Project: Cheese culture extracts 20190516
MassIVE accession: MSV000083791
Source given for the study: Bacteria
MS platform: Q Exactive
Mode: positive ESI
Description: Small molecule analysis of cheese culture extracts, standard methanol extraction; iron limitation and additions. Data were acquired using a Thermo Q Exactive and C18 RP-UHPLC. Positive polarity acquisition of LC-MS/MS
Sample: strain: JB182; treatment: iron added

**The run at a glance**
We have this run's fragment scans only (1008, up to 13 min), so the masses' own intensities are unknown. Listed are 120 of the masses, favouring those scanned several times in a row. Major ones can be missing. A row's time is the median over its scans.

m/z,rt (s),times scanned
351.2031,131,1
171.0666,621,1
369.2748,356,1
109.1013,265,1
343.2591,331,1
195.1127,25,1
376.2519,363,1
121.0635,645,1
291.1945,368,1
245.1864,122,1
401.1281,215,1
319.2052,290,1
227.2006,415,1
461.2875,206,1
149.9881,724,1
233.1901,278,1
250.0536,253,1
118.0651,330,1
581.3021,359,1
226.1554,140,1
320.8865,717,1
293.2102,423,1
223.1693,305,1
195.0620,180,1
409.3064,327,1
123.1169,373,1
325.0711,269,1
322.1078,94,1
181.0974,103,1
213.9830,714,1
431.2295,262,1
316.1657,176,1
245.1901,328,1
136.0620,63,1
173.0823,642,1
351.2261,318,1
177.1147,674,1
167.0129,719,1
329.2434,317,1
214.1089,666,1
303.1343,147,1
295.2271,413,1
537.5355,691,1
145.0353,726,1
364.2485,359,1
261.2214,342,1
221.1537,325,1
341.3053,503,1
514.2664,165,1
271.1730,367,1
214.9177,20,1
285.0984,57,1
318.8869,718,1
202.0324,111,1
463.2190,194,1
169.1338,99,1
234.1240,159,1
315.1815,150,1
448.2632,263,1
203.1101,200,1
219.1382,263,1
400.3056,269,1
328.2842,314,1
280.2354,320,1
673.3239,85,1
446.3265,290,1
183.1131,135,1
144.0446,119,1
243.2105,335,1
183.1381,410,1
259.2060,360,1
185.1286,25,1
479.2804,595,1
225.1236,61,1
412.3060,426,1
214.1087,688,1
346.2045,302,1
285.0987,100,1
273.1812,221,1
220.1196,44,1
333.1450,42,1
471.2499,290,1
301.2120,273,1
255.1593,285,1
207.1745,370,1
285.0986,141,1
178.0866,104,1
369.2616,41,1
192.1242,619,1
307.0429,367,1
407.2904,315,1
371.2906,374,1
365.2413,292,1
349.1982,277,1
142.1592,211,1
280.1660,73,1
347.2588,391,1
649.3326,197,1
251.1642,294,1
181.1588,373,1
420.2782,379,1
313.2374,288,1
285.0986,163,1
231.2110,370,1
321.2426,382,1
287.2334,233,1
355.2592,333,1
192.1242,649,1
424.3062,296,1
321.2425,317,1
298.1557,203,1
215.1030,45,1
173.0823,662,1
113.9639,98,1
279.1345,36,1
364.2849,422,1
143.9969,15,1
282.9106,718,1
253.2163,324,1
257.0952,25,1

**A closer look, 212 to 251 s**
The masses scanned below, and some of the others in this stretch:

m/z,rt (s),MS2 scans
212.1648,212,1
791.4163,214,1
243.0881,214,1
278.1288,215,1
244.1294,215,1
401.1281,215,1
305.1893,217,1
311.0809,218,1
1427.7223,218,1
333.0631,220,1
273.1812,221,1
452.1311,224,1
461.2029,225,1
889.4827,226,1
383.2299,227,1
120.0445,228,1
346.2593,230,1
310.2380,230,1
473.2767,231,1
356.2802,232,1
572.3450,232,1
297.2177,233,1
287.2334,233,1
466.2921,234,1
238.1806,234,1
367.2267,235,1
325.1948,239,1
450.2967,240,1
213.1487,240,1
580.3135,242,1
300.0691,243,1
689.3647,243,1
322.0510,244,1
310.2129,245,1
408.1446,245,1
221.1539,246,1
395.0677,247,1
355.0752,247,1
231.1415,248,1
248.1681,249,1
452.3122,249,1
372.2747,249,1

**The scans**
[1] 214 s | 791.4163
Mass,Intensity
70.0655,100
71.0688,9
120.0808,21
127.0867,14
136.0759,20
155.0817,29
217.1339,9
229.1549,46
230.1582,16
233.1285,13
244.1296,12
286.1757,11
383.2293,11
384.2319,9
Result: Small ions: 155.0817 C7H11N2O2+, 136.0759 C8H10NO+, 127.0867 C6H11N2O+, 120.0808 C8H10N+, 70.0655 C4H8N+. No formula scored well. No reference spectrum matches.

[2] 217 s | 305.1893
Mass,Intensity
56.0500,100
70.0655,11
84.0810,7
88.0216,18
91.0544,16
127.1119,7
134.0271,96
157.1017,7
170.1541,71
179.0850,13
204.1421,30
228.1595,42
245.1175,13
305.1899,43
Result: Tentative formulas, best first: C14H29N2O3S+, score 0.64. The first would be C14H28N2O3S as [M+H]+. Under C14H29N2O3S+: assigned product ions: 228.1595 C12H22NO3+, 204.1421 C10H22NOS+, 179.0850 C6H15N2O2S+, 170.1541 C10H20NO+, 157.1017 C12H13+, 134.0271 C4H8NO2S+, 127.1119 C8H15O+, 91.0544 C7H7+, 88.0216 C3H6NS+, 84.0810 C5H10N+, 70.0655 C4H8N+, 56.0500 C3H6N+. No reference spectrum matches.

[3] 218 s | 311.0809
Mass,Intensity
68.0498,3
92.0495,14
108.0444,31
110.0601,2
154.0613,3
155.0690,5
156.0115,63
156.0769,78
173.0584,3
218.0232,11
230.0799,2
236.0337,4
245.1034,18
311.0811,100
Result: C12H14N4O4S, seen as [M+H]+. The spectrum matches Sulfadimethoxine, COc1cc(NS(=O)(=O)c2ccc(N)cc2)nc(OC)n1 (MSI level 2). Stereochemistry is not determined.
Fragment ions:
  92.0495 C6H6N+ (*c1ccc(N)cc1)
  108.0444 C6H6NO+
  110.0601 C6H8NO+
  154.0613 C6H8N3O2+ (*Nc1cc(OC)nc(OC)n1)
  156.0115 C6H6NO2S+ (*S(=O)(=O)c1ccc(N)cc1)
  156.0769 C6H10N3O2+ (*Nc1cc(OC)nc(OC)n1)
  218.0232 C6H8N3O4S+ (*S(=O)(=O)Nc1cc(OC)nc(OC)n1)
  245.1034 C12H13N4O2+ (H2O2S lost)
  311.0811 C12H15N4O4S+ precursor

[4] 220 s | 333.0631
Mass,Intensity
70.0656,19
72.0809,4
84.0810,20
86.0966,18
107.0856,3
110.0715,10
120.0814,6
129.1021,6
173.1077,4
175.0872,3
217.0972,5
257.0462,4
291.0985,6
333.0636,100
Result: Appears at about the same time as scan 3, and together they fit one molecule, C12H14N4O4S, as [M+H]+ there and [M+Na]+ here. [M+Na]+ of C12H14N4O4S, probably Sulfadimethoxine, COc1cc(NS(=O)(=O)c2ccc(N)cc2)nc(OC)n1. (p = 0.74). Likely class: Benzene and substituted derivatives. This ion alone may not settle the call.
Fragment ions:
  70.0656 C4H8N+
  72.0809 C4H10N+
  84.0810 C5H10N+
  107.0856 C8H11+
  110.0715 C5H8N3+
  120.0814 C8H10N+
  173.1077 C11H13N2+
  175.0872 C10H11N2O+
  257.0462 C10H10N4NaOS+ (C2H4O3 lost)
  333.0636 C12H14N4NaO4S+ precursor

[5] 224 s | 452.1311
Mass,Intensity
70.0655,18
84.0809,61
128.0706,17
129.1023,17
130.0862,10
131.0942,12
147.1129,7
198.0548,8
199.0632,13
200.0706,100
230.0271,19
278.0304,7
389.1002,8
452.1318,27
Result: Tentative formulas, best first: C20H26N3O5S2+, score 0.75. The first would be C20H25N3O5S2 as [M+H]+. Under C20H26N3O5S2+: assigned product ions: 389.1002 C19H21N2O3S2+, 278.0304 C13H12NO2S2+, 199.0632 C6H15O5S+, 147.1129 C6H15N2O2+, 130.0862 C6H12NO2+, 129.1023 C6H13N2O+, 128.0706 C6H10NO2+, 84.0809 C5H10N+, 70.0655 C4H8N+. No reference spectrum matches.

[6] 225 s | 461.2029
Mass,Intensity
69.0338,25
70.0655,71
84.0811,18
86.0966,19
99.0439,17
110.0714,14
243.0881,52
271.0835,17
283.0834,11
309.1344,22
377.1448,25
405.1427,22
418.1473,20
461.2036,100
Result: Best ion formula, uncertain: C22H29N4O7+. (p = 0.88).
Fragment ions:
  69.0338 C4H5O+
  70.0655 C4H8N+
  84.0811 C5H10N+
  86.0966 C5H12N+
  99.0439 C5H7O2+
  110.0714 C5H8N3+
  243.0881 C12H11N4O2+
  271.0835 C13H11N4O3+
  283.0834 C14H11N4O3+
  377.1448 C17H21N4O6+ (C5H8O lost)
  418.1473 C19H22N4O7+•
  461.2036 C22H29N4O7+ precursor

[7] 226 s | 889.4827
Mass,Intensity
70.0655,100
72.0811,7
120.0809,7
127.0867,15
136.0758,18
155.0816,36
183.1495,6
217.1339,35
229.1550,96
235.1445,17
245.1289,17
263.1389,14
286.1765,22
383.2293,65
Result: [M+H]+ of C46H64N8O10; a weak lead is CCC(C)C(NC(=O)C1CCCN1C(=O)CNC(=O)C1CCCN1C(=O)C(Cc1ccccc1)NC(=O)C1CCCN1C(=O)C(Cc1ccc(O)cc1)NC(=O)C(N)C(C)C)C(=O)O or something close to it. (p = 0.52).
Fragment ions:
  70.0655 C4H8N+
  72.0811 C4H10N+
  120.0809 C8H10N+
  127.0867 C6H11N2O+
  136.0758 C8H10NO+
  155.0816 C7H11N2O2+
  183.1495 C10H19N2O+
  217.1339 C13H17N2O+
  229.1550 C11H21N2O3+
  235.1445 C13H19N2O2+
  245.1289 C14H17N2O2+
  263.1389 C14H19N2O3+
  286.1765 C13H24N3O4+
Possible structures for C46H64N8O10 [M+H]+ (probability):
  CCC(C)C(NC(=O)C1CCCN1C(=O)CNC(=O)C1CCCN1C(=O)C(Cc1ccccc1)NC(=O)C1CCCN1C(=O)C(Cc1ccc(O)cc1)NC(=O)C(N)C(C)C)C(=O)O 23%
  CCC(C)C(NC(=O)C1CCCN1C(=O)CNC(=O)C1CCCN1C(=O)C(Cc1ccccc1)NC(=O)C1CCCN1C(=O)C(NC(=O)C(N)Cc1ccc(O)cc1)C(C)C)C(=O)O (in silico) 3%
  not listed 74%

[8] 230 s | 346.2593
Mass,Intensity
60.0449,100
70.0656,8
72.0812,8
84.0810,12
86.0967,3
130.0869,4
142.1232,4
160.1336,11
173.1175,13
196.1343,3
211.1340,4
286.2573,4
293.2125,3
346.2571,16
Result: Tentative formulas, best first: C18H36NO5+, score 0.75. Under C18H36NO5+: fragments: 173.1175 C9H17O3+, 160.1336 C8H18NO2+, 142.1232 C8H16NO+, 130.0869 C6H12NO2+, 84.0810 C5H10N+, 72.0812 C4H10N+, 70.0656 C4H8N+, 60.0449 C2H6NO+. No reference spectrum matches.

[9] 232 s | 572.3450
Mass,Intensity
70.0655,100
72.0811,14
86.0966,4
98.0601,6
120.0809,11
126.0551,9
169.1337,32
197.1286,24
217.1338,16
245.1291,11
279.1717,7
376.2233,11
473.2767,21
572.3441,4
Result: [M+H]+ of C30H45N5O6; a weak lead is CC(C)CC(NC(=O)C(Cc1ccccc1)NC(=O)C1CCCN1C(=O)C1CCCN1C(=O)C(N)C(C)C)C(=O)O or something close to it. (p = 0.61).
Fragment ions:
  70.0655 C4H8N+
  72.0811 C4H10N+
  98.0601 C5H8NO+
  120.0809 C8H10N+
  126.0551 C6H8NO2+
  169.1337 C9H17N2O+
  197.1286 C10H17N2O2+
  217.1338 C13H17N2O+
  245.1291 C14H17N2O2+
  376.2233 C20H30N3O4+
  473.2767 C25H37N4O5+ (C5H9NO lost)
  572.3441 C30H46N5O6+ precursor

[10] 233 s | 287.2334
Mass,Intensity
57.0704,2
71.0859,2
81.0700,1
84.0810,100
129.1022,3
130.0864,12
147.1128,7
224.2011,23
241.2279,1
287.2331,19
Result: Likely formula C15H30N2O3 ([M+H]+, ion C15H31N2O3+). (p = 1.00).
Fragment ions:
  84.0810 C5H10N+
  130.0864 C6H12NO2+
  147.1128 C6H15N2O2+
  224.2011 C14H26NO+ (CH5NO2 lost)
  287.2331 C15H31N2O3+ precursor
Possible structures for C15H30N2O3 [M+H]+ (probability):
  2-amino-6-(nonanoylamino)hexanoic acid, CCCCCCCCC(=O)NCCCCC(N)C(=O)O (in silico) 10%
  CC(C)CCCCCC(=O)NC(CCCCN)C(=O)O (in silico) 6%
  Lys-C9:0, CCCCCCCCC(=O)NC(CCCCN)C(=O)O (in silico) 4%
  not listed 80%

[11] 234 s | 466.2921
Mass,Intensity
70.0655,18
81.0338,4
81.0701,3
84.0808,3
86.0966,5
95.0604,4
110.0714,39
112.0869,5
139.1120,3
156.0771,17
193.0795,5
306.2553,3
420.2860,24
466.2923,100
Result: Best ion formula, uncertain: C24H40N3O6+. (p = 0.64).
Fragment ions:
  70.0655 C4H8N+
  81.0338 C5H5O+
  81.0701 C6H9+
  84.0808 C5H10N+
  86.0966 C5H12N+
  95.0604 C5H7N2+
  110.0714 C5H8N3+
  112.0869 C5H10N3+
  139.1120 C9H15O+
  156.0771 C6H10N3O2+
  420.2860 C23H38N3O4+ (CH2O2 lost)
  466.2923 C24H40N3O6+ precursor

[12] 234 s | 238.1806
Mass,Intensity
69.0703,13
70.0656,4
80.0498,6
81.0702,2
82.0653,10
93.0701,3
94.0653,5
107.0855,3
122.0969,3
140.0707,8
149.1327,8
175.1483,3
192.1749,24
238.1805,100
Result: Ion formula C14H24NO2+; adduct and structure open. (p = 0.92).
Fragment ions:
  69.0703 C5H9+
  70.0656 C4H8N+
  80.0498 C5H6N+
  81.0702 C6H9+
  82.0653 C5H8N+
  93.0701 C7H9+
  94.0653 C6H8N+
  107.0855 C8H11+
  122.0969 C8H12N+
  140.0707 C7H10NO2+ (C7H14 lost)
  149.1327 C11H17+ (C3H7NO2 lost)
  175.1483 C13H19+ (CH5NO2 lost)
  192.1749 C13H22N+ (CH2O2 lost)
  238.1805 C14H24NO2+ precursor

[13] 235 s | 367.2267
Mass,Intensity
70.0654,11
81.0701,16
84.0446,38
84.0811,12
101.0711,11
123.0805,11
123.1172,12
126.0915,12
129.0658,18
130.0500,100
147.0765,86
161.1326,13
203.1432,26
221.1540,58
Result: Small ions: 161.1326 C12H17+, 147.0765 C5H11N2O3+, 130.0500 C5H8NO3+, 129.0658 C5H9N2O2+, 126.0915 C7H12NO+, 123.1172 C9H15+, 123.0805 C8H11O+, 101.0711 C4H9N2O+, 84.0811 C5H10N+, 84.0446 C4H6NO+, 81.0701 C6H9+, 70.0654 C4H8N+. No formula scored well. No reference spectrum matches.

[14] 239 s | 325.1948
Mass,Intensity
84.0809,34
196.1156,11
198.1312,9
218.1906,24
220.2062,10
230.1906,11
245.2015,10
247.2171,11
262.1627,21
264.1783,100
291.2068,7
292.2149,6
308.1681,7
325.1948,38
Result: C17H29N2O2S+ fits the precursor's mass; [M+H]+ of C17H28N2O2S. Structure not assigned.
Fragment ions:
  84.0809 C5H10N+
  196.1156 C11H18NS+
  198.1312 C11H20NS+
  218.1906 C15H24N+
  220.2062 C15H26N+
  230.1906 C16H24N+ (CH5NO2S lost)
  245.2015 C16H25N2+ (CH4O2S lost)
  247.2171 C16H27N2+ (CH2O2S lost)
  262.1627 C16H24NS+ (CH5NO2 lost)
  264.1783 C16H26NS+ (CH3NO2 lost)
  291.2068 C17H27N2O2+ (H2S lost)
  308.1681 C17H26NO2S+ (NH3 lost)
  325.1948 C17H29N2O2S+ precursor

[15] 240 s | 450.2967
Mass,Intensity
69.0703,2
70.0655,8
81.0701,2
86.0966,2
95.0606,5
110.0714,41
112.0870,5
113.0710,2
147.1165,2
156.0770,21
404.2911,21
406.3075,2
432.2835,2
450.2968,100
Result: Likely formula C24H39N3O5 ([M+H]+, ion C24H40N3O5+). (p = 0.75).
Fragment ions:
  69.0703 C5H9+
  70.0655 C4H8N+
  81.0701 C6H9+
  86.0966 C5H12N+
  95.0606 C5H7N2+
  110.0714 C5H8N3+
  112.0870 C5H10N3+
  156.0770 C6H10N3O2+
  404.2911 C23H38N3O3+ (CH2O2 lost)
  406.3075 C23H40N3O3+ (CO2 lost)
  450.2968 C24H40N3O5+ precursor

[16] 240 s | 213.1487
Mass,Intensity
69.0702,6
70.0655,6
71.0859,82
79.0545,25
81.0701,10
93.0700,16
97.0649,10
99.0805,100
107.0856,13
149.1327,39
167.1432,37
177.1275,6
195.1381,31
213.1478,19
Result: Ion formula C12H21O3+; adduct and structure open. (p = 1.00).
Fragment ions:
  69.0702 C5H9+
  71.0859 C5H11+
  79.0545 C6H7+
  81.0701 C6H9+
  93.0700 C7H9+
  97.0649 C6H9O+
  99.0805 C6H11O+
  107.0856 C8H11+
  149.1327 C11H17+ (CH2O2 + H2O lost)
  167.1432 C11H19O+ (CH2O2 lost)
  177.1275 C12H17O+ (2 H2O lost)
  195.1381 C12H19O2+ (H2O lost)
  213.1478 C12H21O3+ precursor

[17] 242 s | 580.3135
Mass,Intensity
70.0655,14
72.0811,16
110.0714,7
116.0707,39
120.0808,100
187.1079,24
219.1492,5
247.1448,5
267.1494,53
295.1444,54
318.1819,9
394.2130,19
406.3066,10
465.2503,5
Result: [M+H]+ of C31H41N5O6; probably CC(NC(=O)C(NC(=O)C(Cc1ccccc1)NC(=O)C(N)Cc1ccccc1)C(C)C)C(=O)N1CCCC1C(=O)O or a near isomer. (p = 0.75).
Fragment ions:
  70.0655 C4H8N+
  72.0811 C4H10N+
  110.0714 C5H8N3+
  116.0707 C5H10NO2+
  120.0808 C8H10N+
  187.1079 C8H15N2O3+
  219.1492 C13H19N2O+
  247.1448 C14H19N2O2+
  267.1494 C17H19N2O+
  295.1444 C18H19N2O2+
  318.1819 C17H24N3O3+
  394.2130 C23H28N3O3+
  465.2503 C26H33N4O4+

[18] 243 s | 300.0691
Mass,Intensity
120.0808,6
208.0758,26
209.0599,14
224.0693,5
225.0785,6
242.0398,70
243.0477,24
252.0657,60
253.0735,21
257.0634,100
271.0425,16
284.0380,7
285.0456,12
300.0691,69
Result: Ion formula C16H14NO3S+; adduct and structure open. (p = 0.99).
Fragment ions:
  120.0808 C8H10N+
  208.0758 C14H10NO+ (C2H4O2S lost)
  209.0599 C14H9O2+ (C2H5NOS lost)
  242.0398 C14H10O2S+•
  243.0477 C14H11O2S+ (C2H3NO lost)
  252.0657 C15H10NO3+ (CH4S lost)
  253.0735 C15H11NO3+•
  257.0634 C15H13O2S+ (HNCO lost)
  271.0425 C15H11O3S+ (CH3N lost)
  284.0380 C15H10NO3S+ (CH4 lost)
  285.0456 C15H11NO3S+•
  300.0691 C16H14NO3S+ precursor

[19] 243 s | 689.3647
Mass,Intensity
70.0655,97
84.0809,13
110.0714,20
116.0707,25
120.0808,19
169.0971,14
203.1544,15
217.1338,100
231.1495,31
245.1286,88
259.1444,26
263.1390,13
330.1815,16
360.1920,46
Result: Small ions: 169.0971 C8H13N2O2+, 120.0808 C8H10N+, 116.0707 C5H10NO2+, 110.0714 C5H8N3+, 84.0809 C5H10N+, 70.0655 C4H8N+. No formula scored well. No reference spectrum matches.

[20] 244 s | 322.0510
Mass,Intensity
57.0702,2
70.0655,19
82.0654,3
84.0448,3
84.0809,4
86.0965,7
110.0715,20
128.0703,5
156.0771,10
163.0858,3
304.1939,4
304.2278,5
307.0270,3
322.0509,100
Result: Ion formula C16H13NNaO3S+; adduct and structure open. This ion alone may not settle the call.

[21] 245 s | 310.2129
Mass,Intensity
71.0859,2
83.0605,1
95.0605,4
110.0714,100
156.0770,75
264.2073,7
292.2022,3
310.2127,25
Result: [M+H]+ of C10:0 N-Acyl Histidine (C16H27N3O3); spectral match. CCCCCCCCCC(=O)NC(Cc1c[nH]cn1)C(=O)O.
Fragment ions:
  71.0859 C5H11+ (*CCCCC)
  83.0605 C4H7N2+ (*Cc1c[nH]cn1)
  95.0605 C5H7N2+
  110.0714 C5H8N3+ histidine immonium
  156.0770 C6H10N3O2+ (*NC(Cc1c[nH]cn1)C(=O)O)
  264.2073 C15H26N3O+ (CH2O2 lost)
  292.2022 C16H26N3O2+ (H2O lost)
  310.2127 C16H28N3O3+ precursor

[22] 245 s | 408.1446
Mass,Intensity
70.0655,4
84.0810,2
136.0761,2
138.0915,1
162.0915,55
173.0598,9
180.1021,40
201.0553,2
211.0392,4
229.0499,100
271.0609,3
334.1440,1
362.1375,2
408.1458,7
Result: Best ion formula, uncertain: C23H22NO6+. (p = 0.80).
Fragment ions:
  70.0655 C4H8N+
  162.0915 C10H12NO+
  173.0598 C11H9O2+
  180.1021 C10H14NO2+
  229.0499 C13H9O4+
  408.1458 C23H22NO6+ precursor

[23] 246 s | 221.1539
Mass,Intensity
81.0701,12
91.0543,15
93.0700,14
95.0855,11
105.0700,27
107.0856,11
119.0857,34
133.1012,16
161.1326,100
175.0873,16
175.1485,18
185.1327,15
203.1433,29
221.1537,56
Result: A weak lead: FA 14:3;O, C14H22O3, [M+H-H2O]+. (p = 0.54).
Fragment ions:
  81.0701 C6H9+
  91.0543 C7H7+
  93.0700 C7H9+
  95.0855 C7H11+
  105.0700 C8H9+
  107.0856 C8H11+
  119.0857 C9H11+
  133.1012 C10H13+ (C4H8O2 lost)
  161.1326 C12H17+ (C2H4O2 lost)
  175.1485 C13H19+ (CH2O2 lost)
  185.1327 C14H17+ (2 H2O lost)
  203.1433 C14H19O+ (H2O lost)
  221.1537 C14H21O2+ precursor

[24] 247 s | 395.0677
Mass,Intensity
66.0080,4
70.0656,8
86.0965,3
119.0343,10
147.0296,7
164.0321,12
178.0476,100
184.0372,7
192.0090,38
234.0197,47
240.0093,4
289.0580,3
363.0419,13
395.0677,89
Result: Neutral losses: CH4O to 363.0419. Small ions: 119.0343 C4H7O4+, 70.0656 C4H8N+. Tentative formulas, best first: C18H16N2NaO5S+, score 0.23. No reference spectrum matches.

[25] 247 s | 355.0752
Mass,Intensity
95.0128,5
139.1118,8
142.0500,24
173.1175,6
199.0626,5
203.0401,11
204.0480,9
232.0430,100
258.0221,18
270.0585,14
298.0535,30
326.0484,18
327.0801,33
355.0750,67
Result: Likely formula C18H14N2O4S ([M+H]+, ion C18H15N2O4S+). (p = 0.73).
Fragment ions:
  95.0128 C5H3O2+
  142.0500 C6H8NO3+
  203.0401 C11H9NOS+•
  204.0480 C11H10NOS+
  232.0430 C12H10NO2S+
  258.0221 C13H8NO3S+ (C5H7NO lost)
  270.0585 C15H12NO2S+ (C3H3NO2 lost)
  298.0535 C16H12NO3S+ (C2H3NO lost)
  326.0484 C17H12NO4S+ (CH3N lost)
  327.0801 C17H15N2O3S+ (CO lost)
  355.0750 C18H15N2O4S+ precursor

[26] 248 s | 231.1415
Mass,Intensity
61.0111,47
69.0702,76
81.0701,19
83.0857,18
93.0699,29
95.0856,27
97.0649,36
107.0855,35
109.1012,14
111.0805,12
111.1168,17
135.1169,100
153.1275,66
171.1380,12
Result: Ion formula C12H23O2S+; adduct and structure open. (p = 0.99).
Fragment ions:
  61.0111 C2H5S+
  69.0702 C5H9+
  81.0701 C6H9+
  83.0857 C6H11+
  93.0699 C7H9+
  95.0856 C7H11+
  97.0649 C6H9O+
  107.0855 C8H11+
  109.1012 C8H13+
  111.0805 C7H11O+
  111.1168 C8H15+
  135.1169 C10H15+
  153.1275 C10H17O+ (C2H6OS lost)
  171.1380 C10H19O2+ (C2H4S lost)

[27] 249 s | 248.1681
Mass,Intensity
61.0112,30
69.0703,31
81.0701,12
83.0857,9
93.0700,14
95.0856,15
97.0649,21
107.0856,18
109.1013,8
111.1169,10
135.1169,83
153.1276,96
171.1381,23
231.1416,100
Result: Ion formula C12H26NO2S+; adduct and structure open. (p = 0.98).
Fragment ions:
  61.0112 C2H5S+
  69.0703 C5H9+
  81.0701 C6H9+
  83.0857 C6H11+
  93.0700 C7H9+
  95.0856 C7H11+
  97.0649 C6H9O+
  107.0856 C8H11+
  109.1013 C8H13+
  111.1169 C8H15+
  135.1169 C10H15+
  153.1276 C10H17O+
  171.1381 C10H19O2+ (C2H7NS lost)
  231.1416 C12H23O2S+ (NH3 lost)

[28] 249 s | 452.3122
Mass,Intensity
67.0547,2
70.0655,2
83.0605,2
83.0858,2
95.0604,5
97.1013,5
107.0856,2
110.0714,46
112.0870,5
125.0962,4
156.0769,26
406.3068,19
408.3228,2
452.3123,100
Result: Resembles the [M+H]+ spectrum of FA 14:1 amide of histidine (m/z 364.2595); the precursor differs by +C4H8O2. 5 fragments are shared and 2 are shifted. Ion C24H42N3O5+, neutral C24H41N3O5. Treat the relationship as a lead only.
Fragment ions:
  83.0605 C4H7N2+
  95.0604 C5H7N2+
  110.0714 C5H8N3+
  156.0769 C6H10N3O2+
  406.3068 C23H40N3O3+ (CH2O2 lost)
  452.3123 C24H42N3O5+ precursor

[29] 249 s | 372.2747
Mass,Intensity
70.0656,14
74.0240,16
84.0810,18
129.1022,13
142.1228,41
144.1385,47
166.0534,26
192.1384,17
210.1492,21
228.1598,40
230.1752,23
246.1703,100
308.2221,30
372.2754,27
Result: Likely formula C20H37NO5 ([M+H]+, ion C20H38NO5+). (p = 0.90).
Fragment ions:
  70.0656 C4H8N+
  74.0240 C2H4NO2+
  84.0810 C5H10N+
  142.1228 C8H16NO+
  144.1385 C8H18NO+
  192.1384 C12H18NO+
  210.1492 C12H20NO2+
  228.1598 C12H22NO3+
  230.1752 C12H24NO3+
  246.1703 C12H24NO4+
  308.2221 C18H30NO3+
  372.2754 C20H38NO5+ precursor

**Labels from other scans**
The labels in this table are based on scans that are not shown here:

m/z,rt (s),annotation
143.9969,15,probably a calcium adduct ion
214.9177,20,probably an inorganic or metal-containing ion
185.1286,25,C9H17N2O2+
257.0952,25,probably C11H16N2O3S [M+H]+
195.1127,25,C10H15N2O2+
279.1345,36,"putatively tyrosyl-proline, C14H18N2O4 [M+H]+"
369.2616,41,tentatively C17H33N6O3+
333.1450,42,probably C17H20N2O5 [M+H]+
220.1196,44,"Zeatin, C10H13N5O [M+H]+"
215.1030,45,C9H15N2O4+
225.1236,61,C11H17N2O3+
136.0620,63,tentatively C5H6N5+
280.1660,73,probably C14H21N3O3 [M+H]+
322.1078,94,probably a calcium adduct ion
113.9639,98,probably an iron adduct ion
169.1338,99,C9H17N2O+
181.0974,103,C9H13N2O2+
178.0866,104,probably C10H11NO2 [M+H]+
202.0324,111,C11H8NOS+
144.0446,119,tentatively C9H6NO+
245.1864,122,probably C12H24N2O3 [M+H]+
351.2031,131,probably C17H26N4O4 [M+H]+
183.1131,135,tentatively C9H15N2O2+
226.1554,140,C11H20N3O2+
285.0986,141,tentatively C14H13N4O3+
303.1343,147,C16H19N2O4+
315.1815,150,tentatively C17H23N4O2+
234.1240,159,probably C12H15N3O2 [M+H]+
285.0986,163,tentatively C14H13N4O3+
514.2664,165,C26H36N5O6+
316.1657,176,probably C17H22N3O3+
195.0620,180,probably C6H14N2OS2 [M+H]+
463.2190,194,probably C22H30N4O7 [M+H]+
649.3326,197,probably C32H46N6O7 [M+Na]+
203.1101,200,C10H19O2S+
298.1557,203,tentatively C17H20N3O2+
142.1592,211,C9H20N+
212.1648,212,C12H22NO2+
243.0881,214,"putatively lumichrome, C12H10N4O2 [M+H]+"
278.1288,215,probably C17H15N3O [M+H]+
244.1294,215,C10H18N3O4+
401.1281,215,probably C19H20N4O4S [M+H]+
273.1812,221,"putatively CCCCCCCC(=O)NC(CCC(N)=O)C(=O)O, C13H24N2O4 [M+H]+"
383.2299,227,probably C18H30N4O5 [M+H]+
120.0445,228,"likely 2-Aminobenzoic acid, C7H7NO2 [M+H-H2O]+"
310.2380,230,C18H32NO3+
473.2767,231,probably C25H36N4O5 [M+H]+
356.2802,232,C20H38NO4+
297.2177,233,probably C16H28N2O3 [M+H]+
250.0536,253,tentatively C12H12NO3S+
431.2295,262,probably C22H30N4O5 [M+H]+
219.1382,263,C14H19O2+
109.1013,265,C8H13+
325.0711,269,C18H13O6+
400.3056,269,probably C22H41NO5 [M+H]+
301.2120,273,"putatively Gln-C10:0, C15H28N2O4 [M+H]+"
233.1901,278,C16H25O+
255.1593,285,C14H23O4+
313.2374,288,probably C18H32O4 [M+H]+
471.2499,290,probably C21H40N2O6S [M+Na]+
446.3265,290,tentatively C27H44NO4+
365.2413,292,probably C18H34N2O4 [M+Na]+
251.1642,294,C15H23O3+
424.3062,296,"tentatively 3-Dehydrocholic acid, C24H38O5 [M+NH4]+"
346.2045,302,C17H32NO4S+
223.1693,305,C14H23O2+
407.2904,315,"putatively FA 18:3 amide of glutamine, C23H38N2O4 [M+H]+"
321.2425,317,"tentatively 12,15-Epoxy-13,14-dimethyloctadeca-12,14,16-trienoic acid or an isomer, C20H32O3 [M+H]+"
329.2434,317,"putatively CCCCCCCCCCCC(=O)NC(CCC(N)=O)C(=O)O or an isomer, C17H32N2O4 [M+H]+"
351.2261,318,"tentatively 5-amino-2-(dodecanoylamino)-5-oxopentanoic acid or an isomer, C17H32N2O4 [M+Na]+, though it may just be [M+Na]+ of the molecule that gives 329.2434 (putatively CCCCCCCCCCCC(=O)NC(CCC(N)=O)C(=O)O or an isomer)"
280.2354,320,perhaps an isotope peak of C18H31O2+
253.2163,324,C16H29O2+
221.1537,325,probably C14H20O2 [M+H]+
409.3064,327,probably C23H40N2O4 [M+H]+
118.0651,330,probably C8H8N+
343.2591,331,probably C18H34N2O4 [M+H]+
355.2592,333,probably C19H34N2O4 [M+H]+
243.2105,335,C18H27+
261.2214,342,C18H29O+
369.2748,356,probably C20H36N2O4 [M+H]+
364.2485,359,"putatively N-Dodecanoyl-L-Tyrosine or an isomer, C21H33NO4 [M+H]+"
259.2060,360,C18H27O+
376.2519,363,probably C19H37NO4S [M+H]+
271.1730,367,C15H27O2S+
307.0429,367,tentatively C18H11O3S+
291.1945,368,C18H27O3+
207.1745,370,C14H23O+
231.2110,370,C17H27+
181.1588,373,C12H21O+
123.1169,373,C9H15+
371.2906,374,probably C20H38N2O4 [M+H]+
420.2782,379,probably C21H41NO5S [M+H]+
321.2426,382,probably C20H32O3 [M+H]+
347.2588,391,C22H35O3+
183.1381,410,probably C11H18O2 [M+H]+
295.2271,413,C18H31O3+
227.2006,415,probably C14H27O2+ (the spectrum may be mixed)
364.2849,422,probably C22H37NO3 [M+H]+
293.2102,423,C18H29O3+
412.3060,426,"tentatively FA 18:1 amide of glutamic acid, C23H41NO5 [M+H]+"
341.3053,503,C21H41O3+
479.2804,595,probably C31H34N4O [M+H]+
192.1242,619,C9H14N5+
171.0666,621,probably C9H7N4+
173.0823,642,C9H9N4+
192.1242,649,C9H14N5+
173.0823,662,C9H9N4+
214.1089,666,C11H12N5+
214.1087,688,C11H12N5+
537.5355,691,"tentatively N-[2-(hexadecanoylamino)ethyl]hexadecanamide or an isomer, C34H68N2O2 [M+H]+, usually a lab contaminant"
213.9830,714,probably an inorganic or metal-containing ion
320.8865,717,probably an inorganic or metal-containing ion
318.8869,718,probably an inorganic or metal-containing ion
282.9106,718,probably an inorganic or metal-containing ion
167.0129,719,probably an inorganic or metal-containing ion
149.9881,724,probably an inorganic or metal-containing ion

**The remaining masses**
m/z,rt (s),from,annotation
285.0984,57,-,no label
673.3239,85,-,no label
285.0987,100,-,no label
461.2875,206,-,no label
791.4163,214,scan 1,no label
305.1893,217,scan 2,no label
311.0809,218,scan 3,"putatively Sulfadimethoxine, C12H14N4O4S [M+H]+, often an added standard"
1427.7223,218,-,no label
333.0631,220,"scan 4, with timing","probably [M+Na]+ of the molecule that gives 311.0809 (putatively Sulfadimethoxine), often an added standard"
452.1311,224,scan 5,no label
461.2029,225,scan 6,tentatively C22H29N4O7+
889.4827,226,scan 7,"tentatively CCC(C)C(NC(=O)C1CCCN1C(=O)CNC(=O)C1CCCN1C(=O)C(Cc1ccccc1)NC(=O)C1CCCN1C(=O)C(Cc1ccc(O)cc1)NC(=O)C(N)C(C)C)C(=O)O or an isomer, C46H64N8O10 [M+H]+"
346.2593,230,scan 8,no label
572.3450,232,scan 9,"tentatively CC(C)CC(NC(=O)C(Cc1ccccc1)NC(=O)C1CCCN1C(=O)C1CCCN1C(=O)C(N)C(C)C)C(=O)O or an isomer, C30H45N5O6 [M+H]+"
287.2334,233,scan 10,probably C15H30N2O3 [M+H]+
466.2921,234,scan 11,tentatively C24H40N3O6+
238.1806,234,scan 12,C14H24NO2+
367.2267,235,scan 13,no label
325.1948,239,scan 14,probably C17H28N2O2S [M+H]+
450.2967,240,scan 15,probably C24H39N3O5 [M+H]+
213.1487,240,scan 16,C12H21O3+
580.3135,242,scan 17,"likely CC(NC(=O)C(NC(=O)C(Cc1ccccc1)NC(=O)C(N)Cc1ccccc1)C(C)C)C(=O)N1CCCC1C(=O)O or an isomer, C31H41N5O6 [M+H]+"
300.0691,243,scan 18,C16H14NO3S+
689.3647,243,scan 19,no label
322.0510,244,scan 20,probably C16H13NNaO3S+
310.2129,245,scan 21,"putatively C10:0 N-Acyl Histidine, C16H27N3O3 [M+H]+"
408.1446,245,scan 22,tentatively C23H22NO6+
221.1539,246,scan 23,"tentatively FA 14:3;O, C14H22O3 [M+H-H2O]+"
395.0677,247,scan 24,no label
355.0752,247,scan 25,probably C18H14N2O4S [M+H]+
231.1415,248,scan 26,C12H23O2S+
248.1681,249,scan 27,C12H26NO2S+
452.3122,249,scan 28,probably C24H41N3O5 [M+H]+
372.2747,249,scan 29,probably C20H37NO5 [M+H]+
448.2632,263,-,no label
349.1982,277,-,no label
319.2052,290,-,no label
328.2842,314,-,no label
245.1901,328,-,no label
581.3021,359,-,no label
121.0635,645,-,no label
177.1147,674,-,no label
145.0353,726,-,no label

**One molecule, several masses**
- At 218 s, 2 masses probably come from one molecule, putatively Sulfadimethoxine (C12H14N4O4S), often an added standard: 311.0809 [M+H]+ and 333.0631 [M+Na]+.